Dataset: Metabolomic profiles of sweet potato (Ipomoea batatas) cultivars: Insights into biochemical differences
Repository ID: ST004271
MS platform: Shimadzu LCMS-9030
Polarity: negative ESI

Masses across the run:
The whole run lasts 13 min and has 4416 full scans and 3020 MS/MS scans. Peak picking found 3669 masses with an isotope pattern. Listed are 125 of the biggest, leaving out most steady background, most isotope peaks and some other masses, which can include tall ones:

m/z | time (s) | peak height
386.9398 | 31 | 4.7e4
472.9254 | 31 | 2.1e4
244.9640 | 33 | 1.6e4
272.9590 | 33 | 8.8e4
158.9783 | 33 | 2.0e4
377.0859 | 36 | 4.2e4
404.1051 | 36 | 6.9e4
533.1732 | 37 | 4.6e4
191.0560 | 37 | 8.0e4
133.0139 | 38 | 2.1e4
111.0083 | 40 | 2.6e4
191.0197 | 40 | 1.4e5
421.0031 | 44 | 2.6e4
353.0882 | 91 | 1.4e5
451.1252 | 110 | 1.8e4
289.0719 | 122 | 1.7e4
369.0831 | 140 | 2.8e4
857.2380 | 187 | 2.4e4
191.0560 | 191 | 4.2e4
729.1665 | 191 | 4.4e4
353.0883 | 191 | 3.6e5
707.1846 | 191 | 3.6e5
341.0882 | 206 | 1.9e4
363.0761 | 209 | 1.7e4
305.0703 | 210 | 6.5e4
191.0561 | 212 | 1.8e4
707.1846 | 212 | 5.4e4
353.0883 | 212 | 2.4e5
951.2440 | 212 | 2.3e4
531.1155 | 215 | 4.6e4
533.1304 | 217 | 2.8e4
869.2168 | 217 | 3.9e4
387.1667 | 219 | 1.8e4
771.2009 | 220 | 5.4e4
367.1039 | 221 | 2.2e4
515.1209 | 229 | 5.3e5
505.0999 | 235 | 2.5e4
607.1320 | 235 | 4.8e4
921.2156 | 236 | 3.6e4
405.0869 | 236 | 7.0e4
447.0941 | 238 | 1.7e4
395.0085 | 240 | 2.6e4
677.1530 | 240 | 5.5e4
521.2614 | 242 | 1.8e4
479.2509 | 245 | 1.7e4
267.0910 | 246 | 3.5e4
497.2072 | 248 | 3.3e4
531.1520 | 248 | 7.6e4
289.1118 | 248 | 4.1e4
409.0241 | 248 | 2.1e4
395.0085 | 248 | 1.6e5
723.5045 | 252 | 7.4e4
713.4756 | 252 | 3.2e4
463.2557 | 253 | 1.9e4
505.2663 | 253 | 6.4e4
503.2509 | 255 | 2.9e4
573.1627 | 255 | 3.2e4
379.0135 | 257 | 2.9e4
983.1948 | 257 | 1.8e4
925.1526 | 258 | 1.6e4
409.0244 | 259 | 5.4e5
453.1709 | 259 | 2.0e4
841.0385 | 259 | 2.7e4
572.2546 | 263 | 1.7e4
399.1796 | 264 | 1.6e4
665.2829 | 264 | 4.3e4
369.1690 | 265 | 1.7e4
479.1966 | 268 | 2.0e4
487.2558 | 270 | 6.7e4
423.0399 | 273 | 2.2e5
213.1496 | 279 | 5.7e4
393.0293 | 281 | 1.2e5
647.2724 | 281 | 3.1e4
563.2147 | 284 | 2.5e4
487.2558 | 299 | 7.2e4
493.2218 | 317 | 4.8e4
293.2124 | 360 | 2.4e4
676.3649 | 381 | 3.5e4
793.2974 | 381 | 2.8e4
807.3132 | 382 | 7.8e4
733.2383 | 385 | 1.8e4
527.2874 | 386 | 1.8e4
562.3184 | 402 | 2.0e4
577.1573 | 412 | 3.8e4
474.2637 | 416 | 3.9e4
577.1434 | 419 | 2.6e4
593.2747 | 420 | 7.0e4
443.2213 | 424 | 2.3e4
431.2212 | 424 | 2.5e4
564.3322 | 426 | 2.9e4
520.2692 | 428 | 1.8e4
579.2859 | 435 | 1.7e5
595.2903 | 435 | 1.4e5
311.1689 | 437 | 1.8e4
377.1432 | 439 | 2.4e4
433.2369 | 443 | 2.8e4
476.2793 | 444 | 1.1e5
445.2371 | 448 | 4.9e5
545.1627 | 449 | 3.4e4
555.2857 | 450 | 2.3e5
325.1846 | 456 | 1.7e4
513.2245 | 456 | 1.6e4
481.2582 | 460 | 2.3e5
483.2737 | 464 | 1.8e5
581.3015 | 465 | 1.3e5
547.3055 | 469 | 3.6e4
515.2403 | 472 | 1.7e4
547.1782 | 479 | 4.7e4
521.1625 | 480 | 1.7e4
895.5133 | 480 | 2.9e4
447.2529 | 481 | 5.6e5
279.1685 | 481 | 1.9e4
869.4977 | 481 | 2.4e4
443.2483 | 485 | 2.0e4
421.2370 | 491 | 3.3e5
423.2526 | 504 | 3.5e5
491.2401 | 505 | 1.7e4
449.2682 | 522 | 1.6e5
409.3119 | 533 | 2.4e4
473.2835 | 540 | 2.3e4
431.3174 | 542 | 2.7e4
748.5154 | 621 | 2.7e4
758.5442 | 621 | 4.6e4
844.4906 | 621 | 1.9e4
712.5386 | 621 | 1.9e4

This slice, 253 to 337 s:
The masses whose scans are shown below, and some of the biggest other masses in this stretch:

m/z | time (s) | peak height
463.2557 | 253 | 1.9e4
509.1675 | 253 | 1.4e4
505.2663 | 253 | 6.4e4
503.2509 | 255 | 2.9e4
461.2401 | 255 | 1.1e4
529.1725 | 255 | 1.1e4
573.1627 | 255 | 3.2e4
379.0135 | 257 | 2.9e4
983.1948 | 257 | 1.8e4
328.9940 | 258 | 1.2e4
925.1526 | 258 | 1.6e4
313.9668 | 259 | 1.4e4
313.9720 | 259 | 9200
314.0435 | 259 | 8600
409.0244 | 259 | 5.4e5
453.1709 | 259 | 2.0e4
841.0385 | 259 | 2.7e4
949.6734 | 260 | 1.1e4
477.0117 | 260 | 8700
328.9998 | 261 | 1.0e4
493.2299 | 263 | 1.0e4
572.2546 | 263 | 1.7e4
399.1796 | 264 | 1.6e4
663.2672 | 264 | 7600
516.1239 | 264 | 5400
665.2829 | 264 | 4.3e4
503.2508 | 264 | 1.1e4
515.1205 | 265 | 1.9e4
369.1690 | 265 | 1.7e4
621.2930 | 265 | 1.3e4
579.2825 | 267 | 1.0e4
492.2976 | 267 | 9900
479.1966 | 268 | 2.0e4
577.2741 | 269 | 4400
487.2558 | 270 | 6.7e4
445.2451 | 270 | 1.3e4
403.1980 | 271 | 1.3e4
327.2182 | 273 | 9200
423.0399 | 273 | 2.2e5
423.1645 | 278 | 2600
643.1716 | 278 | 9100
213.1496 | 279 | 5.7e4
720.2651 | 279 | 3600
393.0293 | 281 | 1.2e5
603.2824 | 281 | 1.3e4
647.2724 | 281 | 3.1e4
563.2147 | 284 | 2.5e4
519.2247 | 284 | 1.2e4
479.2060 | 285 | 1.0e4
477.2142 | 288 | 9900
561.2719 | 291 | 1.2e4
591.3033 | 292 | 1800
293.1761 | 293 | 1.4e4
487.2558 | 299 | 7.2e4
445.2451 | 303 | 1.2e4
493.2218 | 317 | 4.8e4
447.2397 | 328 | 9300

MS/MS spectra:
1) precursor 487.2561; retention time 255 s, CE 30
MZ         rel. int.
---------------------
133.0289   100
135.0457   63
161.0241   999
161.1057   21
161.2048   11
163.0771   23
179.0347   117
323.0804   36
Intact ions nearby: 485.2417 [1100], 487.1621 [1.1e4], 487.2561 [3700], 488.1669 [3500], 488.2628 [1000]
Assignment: Tentative composition C24H39O10-. Estimated probability 0.60. The spectrum may be mixed.
Fragment ions:
- 179.0347 = C9H7O4-
- 161.0241 = C9H5O3-
- 135.0457 = C8H7O2-
- 133.0289 = C8H5O2-

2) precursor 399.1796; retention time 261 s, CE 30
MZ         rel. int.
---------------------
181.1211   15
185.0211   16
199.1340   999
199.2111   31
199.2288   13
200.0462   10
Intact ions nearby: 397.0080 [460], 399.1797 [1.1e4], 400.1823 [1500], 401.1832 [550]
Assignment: No annotation.

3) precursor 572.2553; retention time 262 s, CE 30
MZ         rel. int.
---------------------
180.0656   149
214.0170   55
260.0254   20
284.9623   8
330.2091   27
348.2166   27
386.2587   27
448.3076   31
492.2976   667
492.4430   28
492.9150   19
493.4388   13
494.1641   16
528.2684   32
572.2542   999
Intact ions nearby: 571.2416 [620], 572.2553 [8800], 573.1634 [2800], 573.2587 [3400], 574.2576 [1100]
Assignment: Likely formula C27H43NO10S ([M-H]-, ion C27H42NO10S-). Estimated probability 0.76. Class: Carboxylic acids and derivatives.
Fragment ions:
- 572.2542 = precursor
- 492.2976 = C27H42NO7- (loss of SO3)
- 448.3076 = C26H42NO5-
- 348.2166 = C20H30NO4-
- 330.2091 = C17H32NO3S-
- 214.0170 = C8H8NO4S-
- 180.0656 = C9H10NO3-

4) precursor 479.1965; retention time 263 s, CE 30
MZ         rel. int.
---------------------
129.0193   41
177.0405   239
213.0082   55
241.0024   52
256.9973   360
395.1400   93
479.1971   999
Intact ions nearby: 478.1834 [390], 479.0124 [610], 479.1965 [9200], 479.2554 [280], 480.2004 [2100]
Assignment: Fragments with one fitting formula: 129.0193 C5H5O4-. Candidate ion formulas, none certain: C21H37O8P2- 0.47.

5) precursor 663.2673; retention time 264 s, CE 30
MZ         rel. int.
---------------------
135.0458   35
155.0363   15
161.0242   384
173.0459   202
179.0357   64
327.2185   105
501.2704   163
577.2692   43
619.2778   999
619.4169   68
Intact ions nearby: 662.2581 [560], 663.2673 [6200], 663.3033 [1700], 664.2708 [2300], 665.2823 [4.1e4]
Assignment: Likely formula C33H44O14 ([M-H]-, ion C33H43O14-). Estimated probability 0.72.
Fragment ions:
- 619.2778 = C32H43O12- (loss of CO2)
- 327.2185 = C18H31O5-
- 179.0357 = C9H7O4-
- 173.0459 = C7H9O5-
- 161.0242 = C9H5O3-

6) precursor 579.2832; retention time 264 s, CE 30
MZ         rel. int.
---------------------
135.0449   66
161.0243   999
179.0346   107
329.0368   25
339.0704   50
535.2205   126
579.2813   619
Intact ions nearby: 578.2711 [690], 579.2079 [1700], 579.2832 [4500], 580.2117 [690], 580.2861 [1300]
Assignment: [M-H]- of C30H44O11; a weak lead is CC(C)C1(O)CCC2(C)C(OC3OC(COC(=O)C=Cc4ccc(O)c(O)c4)C(O)C(O)C3O)CCC(C)(O)C2C1 or something close to it. Estimated probability 0.51. Class: Prenol lipids.
Ranked candidates for C30H44O11 [M-H]-:
- CC(C)C1(O)CCC2(C)C(OC3OC(COC(=O)C=Cc4ccc(O)c(O)c4)C(O)C(O)C3O)CCC(C)(O)C2C1: 0.32
- CC(C)C1CCC2(C)C(O)CCC(C)(O)C2C1OC1OC(COC(=O)C=Cc2ccc(O)c(O)c2)C(O)C(O)C1O (in silico): 0.04
- not listed: 0.64
Fragment ions:
- 579.2813 = precursor
- 339.0704 = C15H15O9-
- 179.0346 = C9H7O4-
- 161.0243 = C9H5O3-
- 135.0449 = C8H7O2-

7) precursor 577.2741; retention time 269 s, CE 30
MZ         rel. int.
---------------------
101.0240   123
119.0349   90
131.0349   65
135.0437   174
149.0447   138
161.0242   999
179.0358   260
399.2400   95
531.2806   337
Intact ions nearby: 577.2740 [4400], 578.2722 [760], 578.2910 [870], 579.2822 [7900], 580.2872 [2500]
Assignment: Fragments with one fitting formula: 131.0349 C5H7O4-, 119.0349 C4H7O4-, 101.0240 C4H5O3-.

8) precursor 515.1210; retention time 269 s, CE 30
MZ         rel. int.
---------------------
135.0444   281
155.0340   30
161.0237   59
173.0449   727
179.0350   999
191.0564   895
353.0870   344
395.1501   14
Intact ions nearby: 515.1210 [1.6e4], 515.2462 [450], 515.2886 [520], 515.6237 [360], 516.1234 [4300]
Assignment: Likely 3,4-di-O-caffeoylquinic acid, O=C(C=Cc1ccc(O)c(O)c1)OC1CC(O)(C(=O)O)CC(O)C1OC(=O)C=Cc1ccc(O)c(O)c1 (C25H24O12, [M-H]-). Estimated probability 0.70. Class: Organooxygen compounds.
Ranked candidates for C25H24O12 [M-H]-:
- 3,4-di-O-caffeoylquinic acid, O=C(C=Cc1ccc(O)c(O)c1)OC1CC(O)(C(=O)O)CC(O)C1OC(=O)C=Cc1ccc(O)c(O)c1: 0.70
- Isochlorogenic acid A, O=C(C=Cc1ccc(O)c(O)c1)OC1CC(O)(C(=O)O)CC(OC(=O)C=Cc2ccc(O)c(O)c2)C1O: 0.05
- not listed: 0.25
Fragment ions:
- 353.0870 = C16H17O9-
- 191.0564 = C7H11O6- quinate
- 179.0350 = C9H7O4- caffeate
- 173.0449 = C7H9O5-
- 161.0237 = C9H5O3- (piece *C(=O)C=Cc1ccc(O)c(O)c1)
- 135.0444 = C8H7O2- (piece *C=Cc1ccc(O)c(O)c1)

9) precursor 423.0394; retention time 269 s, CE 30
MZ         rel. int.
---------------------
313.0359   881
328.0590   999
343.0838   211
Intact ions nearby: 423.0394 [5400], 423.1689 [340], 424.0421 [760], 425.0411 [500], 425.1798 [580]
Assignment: Likely formula C18H16O10S ([M-H]-, ion C18H15O10S-). Estimated probability 0.98. Class: Flavonoids.
Ranked candidates for C18H16O10S [M-H]-:
- Mikanin 3-O-sulfate, COc1ccc(-c2oc3cc(OC)c(OC)c(O)c3c(=O)c2OS(=O)(=O)O)cc1: 0.06
- Quercetin 7,3',4'-trimethyl ether 3-sulfate, COc1cc(O)c2c(=O)c(OS(=O)(=O)O)c(-c3ccc(OC)c(OC)c3)oc2c1: 0.04
- COc1ccc(-c2oc3cc(OS(=O)(=O)O)c(OC)c(O)c3c(=O)c2OC)cc1 (in silico): 0.04
- not listed: 0.86
Fragment ions:
- 328.0590 = C17H12O7-•
- 313.0359 = C16H9O7-

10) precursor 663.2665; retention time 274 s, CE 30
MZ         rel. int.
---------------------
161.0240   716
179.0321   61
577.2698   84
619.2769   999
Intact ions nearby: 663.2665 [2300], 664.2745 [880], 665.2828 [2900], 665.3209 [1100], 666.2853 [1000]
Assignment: Likely formula C33H44O14 ([M-H]-, ion C33H43O14-). Estimated probability 0.71.
Fragment ions:
- 619.2769 = C32H43O12- (loss of CO2)
- 161.0240 = C9H5O3-

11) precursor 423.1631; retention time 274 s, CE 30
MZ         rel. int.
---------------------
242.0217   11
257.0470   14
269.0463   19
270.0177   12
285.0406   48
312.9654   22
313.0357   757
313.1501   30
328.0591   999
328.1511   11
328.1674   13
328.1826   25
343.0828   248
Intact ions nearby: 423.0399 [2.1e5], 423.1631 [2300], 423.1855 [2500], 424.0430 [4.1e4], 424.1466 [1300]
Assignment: Tentative composition C16H27N2O11-. Another ion of the same compound would help confirm this. Much of the strong signal is not assigned to this ion. The spectrum may be mixed.

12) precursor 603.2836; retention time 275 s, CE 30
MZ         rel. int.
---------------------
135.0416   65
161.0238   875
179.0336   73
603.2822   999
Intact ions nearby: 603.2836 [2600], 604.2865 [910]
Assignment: Tentative composition C32H43O11-. Estimated probability 0.68.
Fragment ions:
- 603.2822 = precursor
- 161.0238 = C9H5O3-

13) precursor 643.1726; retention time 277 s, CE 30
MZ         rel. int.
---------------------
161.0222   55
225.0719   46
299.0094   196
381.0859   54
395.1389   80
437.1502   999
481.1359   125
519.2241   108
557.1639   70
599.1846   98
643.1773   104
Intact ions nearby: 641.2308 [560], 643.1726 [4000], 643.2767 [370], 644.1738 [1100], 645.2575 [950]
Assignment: Candidate ion formulas, none certain: C22H36N4O14PS- 0.24.

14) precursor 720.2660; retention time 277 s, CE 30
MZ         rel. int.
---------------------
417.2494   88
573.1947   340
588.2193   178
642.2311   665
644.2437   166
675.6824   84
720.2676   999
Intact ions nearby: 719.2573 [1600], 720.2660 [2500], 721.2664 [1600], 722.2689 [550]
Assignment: Losses from the precursor: C5H8O4 to 588.2193. Candidate ion formulas, none certain: C31H47NO16P- 0.38.

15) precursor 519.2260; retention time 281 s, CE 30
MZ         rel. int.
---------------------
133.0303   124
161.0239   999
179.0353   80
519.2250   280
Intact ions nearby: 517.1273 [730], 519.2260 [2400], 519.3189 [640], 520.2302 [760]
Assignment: Tentative composition C27H35O10-. Estimated probability 0.73.
Fragment ions:
- 519.2250 = precursor
- 179.0353 = C9H7O4-
- 161.0239 = C9H5O3-

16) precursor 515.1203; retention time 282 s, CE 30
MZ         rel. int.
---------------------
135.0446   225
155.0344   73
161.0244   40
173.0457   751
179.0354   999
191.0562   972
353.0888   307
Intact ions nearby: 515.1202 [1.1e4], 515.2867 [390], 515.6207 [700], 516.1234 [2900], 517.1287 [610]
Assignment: Likely 3,4-di-O-caffeoylquinic acid, O=C(C=Cc1ccc(O)c(O)c1)OC1CC(O)(C(=O)O)CC(O)C1OC(=O)C=Cc1ccc(O)c(O)c1 (C25H24O12, [M-H]-). Estimated probability 0.70. Class: Organooxygen compounds.
Ranked candidates for C25H24O12 [M-H]-:
- 3,4-di-O-caffeoylquinic acid, O=C(C=Cc1ccc(O)c(O)c1)OC1CC(O)(C(=O)O)CC(O)C1OC(=O)C=Cc1ccc(O)c(O)c1: 0.70
- Isochlorogenic acid A, O=C(C=Cc1ccc(O)c(O)c1)OC1CC(O)(C(=O)O)CC(OC(=O)C=Cc2ccc(O)c(O)c2)C1O: 0.05
- not listed: 0.25
Fragment ions:
- 353.0888 = C16H17O9-
- 191.0562 = C7H11O6- quinate
- 179.0354 = C9H7O4- caffeate
- 173.0457 = C7H9O5-
- 161.0244 = C9H5O3- (piece *C(=O)C=Cc1ccc(O)c(O)c1)
- 155.0344 = C7H7O4-
- 135.0446 = C8H7O2- (piece *C=Cc1ccc(O)c(O)c1)

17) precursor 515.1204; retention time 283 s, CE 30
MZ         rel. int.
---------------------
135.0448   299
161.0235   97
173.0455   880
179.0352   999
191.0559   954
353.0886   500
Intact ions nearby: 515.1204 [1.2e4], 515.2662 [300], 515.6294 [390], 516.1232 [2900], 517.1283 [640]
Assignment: Likely 3,4-di-O-caffeoylquinic acid, O=C(C=Cc1ccc(O)c(O)c1)OC1CC(O)(C(=O)O)CC(O)C1OC(=O)C=Cc1ccc(O)c(O)c1 (C25H24O12, [M-H]-). Estimated probability 0.70. Class: Organooxygen compounds.
Ranked candidates for C25H24O12 [M-H]-:
- 3,4-di-O-caffeoylquinic acid, O=C(C=Cc1ccc(O)c(O)c1)OC1CC(O)(C(=O)O)CC(O)C1OC(=O)C=Cc1ccc(O)c(O)c1: 0.70
- Isochlorogenic acid A, O=C(C=Cc1ccc(O)c(O)c1)OC1CC(O)(C(=O)O)CC(OC(=O)C=Cc2ccc(O)c(O)c2)C1O: 0.05
- not listed: 0.25
Fragment ions:
- 353.0886 = C16H17O9-
- 191.0559 = C7H11O6- quinate
- 179.0352 = C9H7O4- caffeate
- 173.0455 = C7H9O5-
- 161.0235 = C9H5O3- (piece *C(=O)C=Cc1ccc(O)c(O)c1)
- 135.0448 = C8H7O2- (piece *C=Cc1ccc(O)c(O)c1)

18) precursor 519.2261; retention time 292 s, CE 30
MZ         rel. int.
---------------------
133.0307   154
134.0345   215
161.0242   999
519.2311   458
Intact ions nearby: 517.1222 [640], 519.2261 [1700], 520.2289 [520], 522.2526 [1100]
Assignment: Tentative composition C27H35O10-. Estimated probability 0.73.
Fragment ions:
- 161.0242 = C9H5O3-

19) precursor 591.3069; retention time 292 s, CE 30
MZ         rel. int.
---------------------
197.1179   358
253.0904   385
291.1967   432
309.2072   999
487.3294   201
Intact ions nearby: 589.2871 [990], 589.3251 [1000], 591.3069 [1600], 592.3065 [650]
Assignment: Tentative composition C28H47O13-. Estimated probability 0.83.
Fragment ions:
- 309.2072 = C18H29O4-
- 291.1967 = C18H27O3-
- 197.1179 = C11H17O3-

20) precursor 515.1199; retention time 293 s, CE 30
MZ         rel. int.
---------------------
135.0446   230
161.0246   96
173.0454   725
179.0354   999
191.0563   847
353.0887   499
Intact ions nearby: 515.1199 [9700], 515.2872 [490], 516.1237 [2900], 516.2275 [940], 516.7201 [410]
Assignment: Likely 3,4-di-O-caffeoylquinic acid, O=C(C=Cc1ccc(O)c(O)c1)OC1CC(O)(C(=O)O)CC(O)C1OC(=O)C=Cc1ccc(O)c(O)c1 (C25H24O12, [M-H]-). Estimated probability 0.70. Class: Organooxygen compounds.
Ranked candidates for C25H24O12 [M-H]-:
- 3,4-di-O-caffeoylquinic acid, O=C(C=Cc1ccc(O)c(O)c1)OC1CC(O)(C(=O)O)CC(O)C1OC(=O)C=Cc1ccc(O)c(O)c1: 0.70
- Isochlorogenic acid A, O=C(C=Cc1ccc(O)c(O)c1)OC1CC(O)(C(=O)O)CC(OC(=O)C=Cc2ccc(O)c(O)c2)C1O: 0.05
- not listed: 0.25
Fragment ions:
- 353.0887 = C16H17O9-
- 191.0563 = C7H11O6- quinate
- 179.0354 = C9H7O4- caffeate
- 173.0454 = C7H9O5-
- 161.0246 = C9H5O3- (piece *C(=O)C=Cc1ccc(O)c(O)c1)
- 135.0446 = C8H7O2- (piece *C=Cc1ccc(O)c(O)c1)

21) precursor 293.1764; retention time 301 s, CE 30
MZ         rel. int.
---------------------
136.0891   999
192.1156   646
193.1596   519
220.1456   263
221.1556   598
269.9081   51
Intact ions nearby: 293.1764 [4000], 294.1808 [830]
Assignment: [M-H]- of C17H26O4; best candidate, uncertain: CC(C)(C)C1=CC(O)(CCC(=O)O)C=C(C(C)(C)C)C1=O. Estimated probability 0.62. Class: Prenol lipids.
Ranked candidates for C17H26O4 [M-H]-:
- CC(C)(C)C1=CC(O)(CCC(=O)O)C=C(C(C)(C)C)C1=O: 0.62
- 2-(3,5-ditert-butyl-4-hydroxyphenoxy)propanoic acid, CC(Oc1cc(C(C)(C)C)c(O)c(C(C)(C)C)c1)C(=O)O: 0.07
- not listed: 0.31
Fragment ions:
- 220.1456 = C14H20O2-•
- 193.1596 = C13H21O-
- 192.1156 = C12H16O2-•
- 136.0891 = C9H12O-•

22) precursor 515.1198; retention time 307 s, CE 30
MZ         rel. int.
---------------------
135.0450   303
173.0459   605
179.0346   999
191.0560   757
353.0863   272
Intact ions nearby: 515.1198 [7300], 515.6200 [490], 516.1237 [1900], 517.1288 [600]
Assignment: Likely 3,4-di-O-caffeoylquinic acid, O=C(C=Cc1ccc(O)c(O)c1)OC1CC(O)(C(=O)O)CC(O)C1OC(=O)C=Cc1ccc(O)c(O)c1 (C25H24O12, [M-H]-). Estimated probability 0.70. Class: Organooxygen compounds.
Ranked candidates for C25H24O12 [M-H]-:
- 3,4-di-O-caffeoylquinic acid, O=C(C=Cc1ccc(O)c(O)c1)OC1CC(O)(C(=O)O)CC(O)C1OC(=O)C=Cc1ccc(O)c(O)c1: 0.70
- Isochlorogenic acid A, O=C(C=Cc1ccc(O)c(O)c1)OC1CC(O)(C(=O)O)CC(OC(=O)C=Cc2ccc(O)c(O)c2)C1O: 0.05
- not listed: 0.25
Fragment ions:
- 353.0863 = C16H17O9-
- 191.0560 = C7H11O6- quinate
- 179.0346 = C9H7O4- caffeate
- 173.0459 = C7H9O5-
- 135.0450 = C8H7O2- (piece *C=Cc1ccc(O)c(O)c1)

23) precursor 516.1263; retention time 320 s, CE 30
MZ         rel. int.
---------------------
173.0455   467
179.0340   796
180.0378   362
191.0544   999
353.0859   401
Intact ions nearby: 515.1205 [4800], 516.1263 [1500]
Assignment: Tentative composition C25H23O12-. What was isolated is the M+1 isotope of that ion. Estimated probability 0.89.

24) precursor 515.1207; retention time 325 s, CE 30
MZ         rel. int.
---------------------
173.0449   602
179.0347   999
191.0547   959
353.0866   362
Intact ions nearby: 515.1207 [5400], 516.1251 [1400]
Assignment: Likely 3,4-di-O-caffeoylquinic acid, O=C(C=Cc1ccc(O)c(O)c1)OC1CC(O)(C(=O)O)CC(O)C1OC(=O)C=Cc1ccc(O)c(O)c1 (C25H24O12, [M-H]-). Estimated probability 0.70. Class: Organooxygen compounds.
Ranked candidates for C25H24O12 [M-H]-:
- 3,4-di-O-caffeoylquinic acid, O=C(C=Cc1ccc(O)c(O)c1)OC1CC(O)(C(=O)O)CC(O)C1OC(=O)C=Cc1ccc(O)c(O)c1: 0.70
- Isochlorogenic acid A, O=C(C=Cc1ccc(O)c(O)c1)OC1CC(O)(C(=O)O)CC(OC(=O)C=Cc2ccc(O)c(O)c2)C1O: 0.05
- not listed: 0.25
Fragment ions:
- 353.0866 = C16H17O9-
- 179.0347 = C9H7O4- caffeate
- 173.0449 = C7H9O5-

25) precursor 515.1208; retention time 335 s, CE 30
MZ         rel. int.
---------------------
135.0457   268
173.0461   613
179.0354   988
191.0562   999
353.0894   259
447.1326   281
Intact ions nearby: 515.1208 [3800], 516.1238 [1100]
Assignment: Likely 3,4-di-O-caffeoylquinic acid, O=C(C=Cc1ccc(O)c(O)c1)OC1CC(O)(C(=O)O)CC(O)C1OC(=O)C=Cc1ccc(O)c(O)c1 (C25H24O12, [M-H]-). Estimated probability 0.70. Class: Organooxygen compounds.
Ranked candidates for C25H24O12 [M-H]-:
- 3,4-di-O-caffeoylquinic acid, O=C(C=Cc1ccc(O)c(O)c1)OC1CC(O)(C(=O)O)CC(O)C1OC(=O)C=Cc1ccc(O)c(O)c1: 0.70
- Isochlorogenic acid A, O=C(C=Cc1ccc(O)c(O)c1)OC1CC(O)(C(=O)O)CC(OC(=O)C=Cc2ccc(O)c(O)c2)C1O: 0.05
- not listed: 0.25
Fragment ions:
- 191.0562 = C7H11O6- quinate
- 179.0354 = C9H7O4- caffeate
- 173.0461 = C7H9O5-
- 135.0457 = C8H7O2- (piece *C=Cc1ccc(O)c(O)c1)

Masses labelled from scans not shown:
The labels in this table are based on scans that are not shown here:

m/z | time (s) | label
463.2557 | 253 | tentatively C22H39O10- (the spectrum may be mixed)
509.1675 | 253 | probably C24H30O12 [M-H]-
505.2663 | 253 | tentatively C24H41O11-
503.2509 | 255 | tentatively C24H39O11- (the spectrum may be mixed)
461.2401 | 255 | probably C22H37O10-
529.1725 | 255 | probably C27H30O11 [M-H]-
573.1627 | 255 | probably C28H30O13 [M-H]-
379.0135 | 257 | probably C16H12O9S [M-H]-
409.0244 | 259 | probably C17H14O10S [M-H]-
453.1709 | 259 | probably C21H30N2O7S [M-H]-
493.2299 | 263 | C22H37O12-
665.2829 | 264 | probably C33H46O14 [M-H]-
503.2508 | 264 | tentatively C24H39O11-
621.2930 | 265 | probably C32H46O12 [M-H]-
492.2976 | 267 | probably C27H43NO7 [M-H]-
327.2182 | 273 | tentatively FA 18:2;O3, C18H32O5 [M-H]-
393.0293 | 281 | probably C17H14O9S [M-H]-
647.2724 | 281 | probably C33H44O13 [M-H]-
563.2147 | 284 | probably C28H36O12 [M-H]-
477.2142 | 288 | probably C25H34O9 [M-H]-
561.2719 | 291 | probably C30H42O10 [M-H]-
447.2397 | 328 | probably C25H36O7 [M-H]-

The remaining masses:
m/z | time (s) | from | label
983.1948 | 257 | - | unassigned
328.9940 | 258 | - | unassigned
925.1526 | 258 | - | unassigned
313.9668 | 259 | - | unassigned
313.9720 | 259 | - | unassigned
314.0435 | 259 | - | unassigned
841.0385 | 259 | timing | probably [2M+Na-2H]- of the molecule that gives 409.0244 (C17H14O10S)
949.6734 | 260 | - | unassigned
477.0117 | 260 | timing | probably [M-H+HCOONa]- of the molecule that gives 409.0244 (C17H14O10S)
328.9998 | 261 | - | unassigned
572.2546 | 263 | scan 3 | probably C27H43NO10S [M-H]-
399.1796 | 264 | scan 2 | unassigned
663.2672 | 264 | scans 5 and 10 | probably C33H44O14 [M-H]-
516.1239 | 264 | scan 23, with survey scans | probably an isotope peak of 515.1205
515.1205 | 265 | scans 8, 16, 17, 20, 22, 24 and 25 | likely 3,4-di-O-caffeoylquinic acid, C25H24O12 [M-H]-
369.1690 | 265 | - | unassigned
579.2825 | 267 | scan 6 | tentatively CC(C)C1(O)CCC2(C)C(OC3OC(COC(=O)C=Cc4ccc(O)c(O)c4)C(O)C(O)C3O)CCC(C)(O)C2C1 or an isomer, C30H44O11 [M-H]-
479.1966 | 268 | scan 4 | unassigned
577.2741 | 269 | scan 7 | unassigned
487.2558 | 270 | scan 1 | tentatively C24H39O10- (the spectrum may be mixed)
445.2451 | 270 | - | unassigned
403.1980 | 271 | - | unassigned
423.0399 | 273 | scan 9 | probably C18H16O10S [M-H]-
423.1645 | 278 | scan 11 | tentatively C16H27N2O11- (the spectrum may be mixed)
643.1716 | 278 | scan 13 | unassigned
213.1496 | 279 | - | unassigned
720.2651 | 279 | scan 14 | unassigned
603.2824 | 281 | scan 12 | tentatively C32H43O11-
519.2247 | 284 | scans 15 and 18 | tentatively C27H35O10-
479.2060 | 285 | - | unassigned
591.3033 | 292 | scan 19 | tentatively C28H47O13-
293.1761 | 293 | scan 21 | tentatively CC(C)(C)C1=CC(O)(CCC(=O)O)C=C(C(C)(C)C)C1=O, C17H26O4 [M-H]-, usually a lab contaminant
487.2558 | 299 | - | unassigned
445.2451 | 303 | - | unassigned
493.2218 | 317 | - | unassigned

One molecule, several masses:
- At 259 s, 3 masses probably come from one molecule, C17H14O10S: 409.0244 [M-H]-, 477.0117 [M-H+HCOONa]- and 841.0385 [2M+Na-2H]-.